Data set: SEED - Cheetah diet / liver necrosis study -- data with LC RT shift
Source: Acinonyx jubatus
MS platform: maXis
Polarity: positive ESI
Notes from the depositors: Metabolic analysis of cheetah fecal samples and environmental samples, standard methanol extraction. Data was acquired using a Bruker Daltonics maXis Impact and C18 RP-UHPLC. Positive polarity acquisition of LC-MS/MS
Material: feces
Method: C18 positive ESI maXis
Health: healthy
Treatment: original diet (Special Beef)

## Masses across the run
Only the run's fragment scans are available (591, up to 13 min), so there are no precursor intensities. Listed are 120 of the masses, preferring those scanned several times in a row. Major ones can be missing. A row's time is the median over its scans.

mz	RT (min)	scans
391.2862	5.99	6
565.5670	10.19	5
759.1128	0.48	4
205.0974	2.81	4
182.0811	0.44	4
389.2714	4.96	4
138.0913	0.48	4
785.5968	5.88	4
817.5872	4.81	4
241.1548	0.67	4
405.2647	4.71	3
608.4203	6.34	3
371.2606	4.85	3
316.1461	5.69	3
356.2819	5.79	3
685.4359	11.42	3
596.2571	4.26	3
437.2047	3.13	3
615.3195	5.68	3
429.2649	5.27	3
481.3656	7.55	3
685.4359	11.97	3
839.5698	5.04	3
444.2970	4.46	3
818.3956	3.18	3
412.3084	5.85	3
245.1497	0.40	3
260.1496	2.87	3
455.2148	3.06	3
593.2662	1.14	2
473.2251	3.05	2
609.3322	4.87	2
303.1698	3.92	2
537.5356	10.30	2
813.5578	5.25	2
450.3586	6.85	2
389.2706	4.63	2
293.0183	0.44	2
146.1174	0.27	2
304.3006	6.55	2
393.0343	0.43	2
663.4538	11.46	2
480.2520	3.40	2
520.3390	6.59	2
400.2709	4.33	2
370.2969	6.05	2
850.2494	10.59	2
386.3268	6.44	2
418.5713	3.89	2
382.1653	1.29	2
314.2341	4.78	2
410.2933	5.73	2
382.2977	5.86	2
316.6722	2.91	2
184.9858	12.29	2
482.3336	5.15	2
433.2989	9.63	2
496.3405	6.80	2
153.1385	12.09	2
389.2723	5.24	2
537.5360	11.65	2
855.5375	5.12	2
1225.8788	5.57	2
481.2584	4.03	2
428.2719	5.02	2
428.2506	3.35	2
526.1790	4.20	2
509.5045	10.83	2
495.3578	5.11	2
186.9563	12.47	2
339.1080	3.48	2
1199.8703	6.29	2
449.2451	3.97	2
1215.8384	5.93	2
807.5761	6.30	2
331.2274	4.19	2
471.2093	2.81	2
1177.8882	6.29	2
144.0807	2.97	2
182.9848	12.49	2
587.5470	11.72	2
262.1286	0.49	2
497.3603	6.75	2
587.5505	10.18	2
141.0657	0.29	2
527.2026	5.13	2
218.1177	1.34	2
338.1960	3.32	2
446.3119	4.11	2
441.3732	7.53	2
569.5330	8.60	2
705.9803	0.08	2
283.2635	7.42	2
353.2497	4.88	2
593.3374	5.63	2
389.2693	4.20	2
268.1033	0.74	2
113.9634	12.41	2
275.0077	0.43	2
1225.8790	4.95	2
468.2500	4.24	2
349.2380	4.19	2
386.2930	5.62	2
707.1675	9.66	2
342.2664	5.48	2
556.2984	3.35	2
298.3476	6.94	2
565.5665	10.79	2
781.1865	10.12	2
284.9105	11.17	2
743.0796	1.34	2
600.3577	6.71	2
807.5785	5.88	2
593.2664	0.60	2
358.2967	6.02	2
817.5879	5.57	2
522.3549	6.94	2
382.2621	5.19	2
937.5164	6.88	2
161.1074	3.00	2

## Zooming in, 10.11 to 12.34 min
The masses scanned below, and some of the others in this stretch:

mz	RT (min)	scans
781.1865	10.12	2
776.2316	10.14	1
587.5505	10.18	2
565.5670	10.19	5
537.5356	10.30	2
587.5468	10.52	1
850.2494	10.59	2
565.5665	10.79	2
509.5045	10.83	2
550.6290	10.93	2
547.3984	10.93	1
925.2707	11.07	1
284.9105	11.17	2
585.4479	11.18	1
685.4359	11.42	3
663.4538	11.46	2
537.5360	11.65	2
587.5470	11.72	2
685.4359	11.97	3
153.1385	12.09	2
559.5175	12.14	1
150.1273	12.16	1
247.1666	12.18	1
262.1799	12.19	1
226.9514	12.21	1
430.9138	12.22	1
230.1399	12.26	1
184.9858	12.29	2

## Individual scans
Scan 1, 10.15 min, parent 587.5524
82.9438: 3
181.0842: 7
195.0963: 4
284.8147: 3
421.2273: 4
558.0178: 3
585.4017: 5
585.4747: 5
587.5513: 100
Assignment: Ion formula C36H72N2NaO2+; adduct and structure open. Another ion of the same compound would help confirm this.

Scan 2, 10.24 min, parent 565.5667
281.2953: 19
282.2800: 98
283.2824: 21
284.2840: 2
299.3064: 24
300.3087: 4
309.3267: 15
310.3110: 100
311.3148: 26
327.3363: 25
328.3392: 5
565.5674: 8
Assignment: [M+H]+ of C36H72N2O2; probably N-[2-(hexadecanoylamino)ethyl]octadecanamide, CCCCCCCCCCCCCCCCCC(=O)NCCNC(=O)CCCCCCCCCCCCCCC or a near isomer. Class: Fatty Acyls.
Annotated peaks:
m/z 565.5674 C36H73N2O2+ precursor
m/z 327.3363 C20H43N2O+
m/z 310.3110 C20H40NO+
m/z 309.3267 C20H41N2+
m/z 299.3064 C18H39N2O+
m/z 282.2800 C18H36NO+
m/z 281.2953 C18H37N2+

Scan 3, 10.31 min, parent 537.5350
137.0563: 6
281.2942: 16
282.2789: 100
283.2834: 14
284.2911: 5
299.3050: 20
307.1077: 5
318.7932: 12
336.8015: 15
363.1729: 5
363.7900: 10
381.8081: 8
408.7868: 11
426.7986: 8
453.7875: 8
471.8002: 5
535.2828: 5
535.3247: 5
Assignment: [M+H]+ of C34H68N2O2; a weak lead is N-[2-(hexadecanoylamino)ethyl]hexadecanamide, CCCCCCCCCCCCCCCC(=O)NCCNC(=O)CCCCCCCCCCCCCCC or something close to it.
Annotated peaks:
m/z 299.3050 C18H39N2O+
m/z 282.2789 C18H36NO+
m/z 281.2942 C18H37N2+

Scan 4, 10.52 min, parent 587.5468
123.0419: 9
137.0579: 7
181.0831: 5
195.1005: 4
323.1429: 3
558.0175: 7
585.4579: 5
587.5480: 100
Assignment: Ion formula probably C36H72N2NaO2+. Another ion of the same compound would help confirm this.

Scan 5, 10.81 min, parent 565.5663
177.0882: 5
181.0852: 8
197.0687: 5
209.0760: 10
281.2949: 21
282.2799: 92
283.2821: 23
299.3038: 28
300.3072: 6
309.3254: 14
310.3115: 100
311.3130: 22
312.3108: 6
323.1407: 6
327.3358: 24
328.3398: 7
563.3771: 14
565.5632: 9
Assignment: [M+H]+ of C36H72N2O2; probably N-[2-(hexadecanoylamino)ethyl]octadecanamide, CCCCCCCCCCCCCCCCCC(=O)NCCNC(=O)CCCCCCCCCCCCCCC or a near isomer.
Annotated peaks:
m/z 565.5632 C36H73N2O2+ precursor
m/z 327.3358 C20H43N2O+
m/z 310.3115 C20H40NO+
m/z 309.3254 C20H41N2+
m/z 299.3038 C18H39N2O+
m/z 282.2799 C18H36NO+
m/z 281.2949 C18H37N2+

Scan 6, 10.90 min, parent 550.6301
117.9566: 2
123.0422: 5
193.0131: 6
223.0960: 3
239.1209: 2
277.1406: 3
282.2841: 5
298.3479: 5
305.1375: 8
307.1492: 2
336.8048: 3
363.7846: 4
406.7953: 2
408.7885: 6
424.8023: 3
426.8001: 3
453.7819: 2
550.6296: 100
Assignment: Ion formula probably C38H80N+.

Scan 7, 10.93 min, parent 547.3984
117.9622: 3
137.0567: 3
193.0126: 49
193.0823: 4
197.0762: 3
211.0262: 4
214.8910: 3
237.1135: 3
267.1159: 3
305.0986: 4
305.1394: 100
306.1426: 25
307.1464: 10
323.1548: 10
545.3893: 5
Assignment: C33H55O6+; most likely C33H54O6 as [M+H]+. No structure assigned. Class: Benzene and substituted derivatives.
Annotated peaks:
m/z 305.1394 C17H21O5+
m/z 193.0126 C9H5O5+
Possible structures for C33H54O6 [M+H]+ (probability):
Tris(2-ethylhexyl)trimellitate, CCCCC(CC)COC(=O)c1ccc(C(=O)OCC(CC)CCCC)c(C(=O)OCC(CC)CCCC)c1: 0.27
trioctyl benzene-1,2,4-tricarboxylate, CCCCCCCCOC(=O)c1ccc(C(=O)OCCCCCCCC)c(C(=O)OCCCCCCCC)c1: 0.19
tris(6-methylheptyl) benzene-1,2,4-tricarboxylate, CC(C)CCCCCOC(=O)c1ccc(C(=O)OCCCCCC(C)C)c(C(=O)OCCCCCC(C)C)c1: 0.05
trioctan-2-yl benzene-1,2,4-tricarboxylate, CCCCCCC(C)OC(=O)c1ccc(C(=O)OC(C)CCCCCC)c(C(=O)OC(C)CCCCCC)c1: 0.04
not listed: 0.45

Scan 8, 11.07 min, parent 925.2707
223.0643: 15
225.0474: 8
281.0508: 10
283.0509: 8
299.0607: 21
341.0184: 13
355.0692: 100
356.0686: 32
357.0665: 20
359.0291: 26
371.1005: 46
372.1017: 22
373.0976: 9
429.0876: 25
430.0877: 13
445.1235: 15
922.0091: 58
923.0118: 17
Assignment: Reads as siloxane background ion.

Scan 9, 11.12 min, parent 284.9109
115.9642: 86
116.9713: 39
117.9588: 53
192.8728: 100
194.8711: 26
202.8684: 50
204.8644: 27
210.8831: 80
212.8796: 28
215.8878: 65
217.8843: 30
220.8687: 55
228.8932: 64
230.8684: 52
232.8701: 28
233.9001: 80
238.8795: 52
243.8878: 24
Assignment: Reads as inorganic or metal-containing ion.

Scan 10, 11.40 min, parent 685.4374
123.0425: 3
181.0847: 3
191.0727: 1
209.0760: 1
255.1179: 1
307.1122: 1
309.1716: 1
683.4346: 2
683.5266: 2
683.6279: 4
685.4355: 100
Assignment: Ion formula probably C42H63NaO4P+. This scan alone may not settle the call.

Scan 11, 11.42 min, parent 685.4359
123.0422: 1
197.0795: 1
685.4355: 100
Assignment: Ion formula probably C42H63NaO4P+. This scan alone may not settle the call.

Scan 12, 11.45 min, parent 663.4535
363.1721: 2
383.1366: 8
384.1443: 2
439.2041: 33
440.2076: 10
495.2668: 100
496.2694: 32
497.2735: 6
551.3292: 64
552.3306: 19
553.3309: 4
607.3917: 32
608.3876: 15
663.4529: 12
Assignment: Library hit: Tris(2,4-di-tert-butylphenyl)phosphate; C42H63O4P; [M+H]+; CC(C)(C)c1ccc(OP(=O)(Oc2ccc(C(C)(C)C)cc2C(C)(C)C)Oc2ccc(C(C)(C)C)cc2C(C)(C)C)c(C(C)(C)C)c1. Compound class: Organic phosphoric acids and derivatives.
Annotated peaks:
m/z 663.4529 C42H64O4P+ precursor
m/z 607.3917 C38H56O4P+ loss of C4H8
m/z 551.3292 C34H48O4P+ loss of C8H16
m/z 495.2668 C30H40O4P+ loss of C12H24
m/z 439.2041 C26H32O4P+

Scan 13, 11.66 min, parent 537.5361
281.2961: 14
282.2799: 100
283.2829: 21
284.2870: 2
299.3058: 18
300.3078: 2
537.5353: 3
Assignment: [M+H]+ of C34H68N2O2; a weak lead is N-[2-(hexadecanoylamino)ethyl]hexadecanamide, CCCCCCCCCCCCCCCC(=O)NCCNC(=O)CCCCCCCCCCCCCCC or something close to it. Class: Fatty Acyls.
Annotated peaks:
m/z 537.5353 C34H69N2O2+ precursor
m/z 299.3058 C18H39N2O+
m/z 282.2799 C18H36NO+
m/z 281.2961 C18H37N2+

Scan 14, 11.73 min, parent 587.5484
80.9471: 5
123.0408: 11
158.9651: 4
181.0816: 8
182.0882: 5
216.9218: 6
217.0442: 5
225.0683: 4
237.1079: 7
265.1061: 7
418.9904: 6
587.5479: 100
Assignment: Ion formula probably C36H72N2NaO2+. Another ion of the same compound would help confirm this.

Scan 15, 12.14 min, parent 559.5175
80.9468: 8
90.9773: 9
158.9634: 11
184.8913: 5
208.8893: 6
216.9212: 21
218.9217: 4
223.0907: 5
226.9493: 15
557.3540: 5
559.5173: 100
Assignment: Reads as inorganic or metal-containing ion.

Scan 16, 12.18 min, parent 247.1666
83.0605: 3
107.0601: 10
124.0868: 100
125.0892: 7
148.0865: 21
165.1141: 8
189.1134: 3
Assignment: Ion formula probably C12H19N6+.
Annotated peaks:
m/z 165.1141 C8H13N4+ loss of C4H6N2
m/z 148.0865 C8H10N3+ loss of C4H9N3
m/z 124.0868 C6H10N3+ loss of C6H9N3
m/z 107.0601 C6H7N2+ loss of C6H12N4

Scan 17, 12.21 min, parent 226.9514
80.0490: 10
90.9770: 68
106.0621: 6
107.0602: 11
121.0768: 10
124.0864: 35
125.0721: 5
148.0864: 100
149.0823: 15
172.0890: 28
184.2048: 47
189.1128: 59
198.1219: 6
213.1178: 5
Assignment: Reads as salt cluster ion. This scan alone may not settle the call.

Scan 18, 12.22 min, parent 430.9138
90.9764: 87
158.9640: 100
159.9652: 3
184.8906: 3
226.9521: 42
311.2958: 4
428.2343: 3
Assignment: Reads as salt cluster ion.

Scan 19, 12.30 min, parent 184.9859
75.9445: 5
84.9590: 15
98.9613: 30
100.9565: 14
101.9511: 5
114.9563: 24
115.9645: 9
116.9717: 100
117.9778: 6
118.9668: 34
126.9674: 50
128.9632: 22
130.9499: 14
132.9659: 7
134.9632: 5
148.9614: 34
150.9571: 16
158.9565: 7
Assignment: Reads as inorganic or metal-containing ion.

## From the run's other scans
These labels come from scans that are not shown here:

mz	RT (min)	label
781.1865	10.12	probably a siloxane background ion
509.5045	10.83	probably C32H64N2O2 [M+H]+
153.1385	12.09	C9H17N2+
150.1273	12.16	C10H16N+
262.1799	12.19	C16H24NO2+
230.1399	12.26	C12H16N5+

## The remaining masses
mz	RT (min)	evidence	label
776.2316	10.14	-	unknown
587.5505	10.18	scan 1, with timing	probably [M+Na]+ of the molecule that gives 565.5670 (likely N-[2-(hexadecanoylamino)ethyl]octadecanamide or an isomer), usually a lab contaminant
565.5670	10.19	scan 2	likely N-[2-(hexadecanoylamino)ethyl]octadecanamide or an isomer, C36H72N2O2 [M+H]+, usually a lab contaminant
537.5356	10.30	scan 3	tentatively N-[2-(hexadecanoylamino)ethyl]hexadecanamide or an isomer, C34H68N2O2 [M+H]+, usually a lab contaminant
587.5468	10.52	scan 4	tentatively C36H72N2NaO2+
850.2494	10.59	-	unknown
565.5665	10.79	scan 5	likely N-[2-(hexadecanoylamino)ethyl]octadecanamide or an isomer, C36H72N2O2 [M+H]+, usually a lab contaminant
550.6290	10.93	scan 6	tentatively C38H80N+
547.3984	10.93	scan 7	probably C33H54O6 [M+H]+
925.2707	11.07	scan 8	probably a siloxane background ion
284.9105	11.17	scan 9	probably an inorganic or metal-containing ion
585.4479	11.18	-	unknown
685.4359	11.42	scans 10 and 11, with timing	probably [M+Na]+ of the molecule that gives 663.4538 (putatively Tris(2,4-di-tert-butylphenyl)phosphate), usually a lab contaminant
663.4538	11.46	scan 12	putatively Tris(2,4-di-tert-butylphenyl)phosphate, C42H63O4P [M+H]+, usually a lab contaminant
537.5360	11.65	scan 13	tentatively N-[2-(hexadecanoylamino)ethyl]hexadecanamide or an isomer, C34H68N2O2 [M+H]+, usually a lab contaminant
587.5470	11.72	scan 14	tentatively C36H72N2NaO2+
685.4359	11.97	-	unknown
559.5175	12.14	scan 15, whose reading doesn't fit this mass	unknown
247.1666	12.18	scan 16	tentatively C12H19N6+
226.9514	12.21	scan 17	probably a salt cluster ion
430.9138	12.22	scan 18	probably a salt cluster ion
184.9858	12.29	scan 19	probably an inorganic or metal-containing ion

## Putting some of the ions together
- At 10.19 min, 2 masses probably come from one molecule, likely N-[2-(hexadecanoylamino)ethyl]octadecanamide or an isomer (C36H72N2O2), usually a lab contaminant: 565.5670 [M+H]+ and 587.5505 [M+Na]+.
- At 11.46 min, 2 masses probably come from one molecule, putatively Tris(2,4-di-tert-butylphenyl)phosphate (C42H63O4P), usually a lab contaminant: 663.4538 [M+H]+ and 685.4359 [M+Na]+.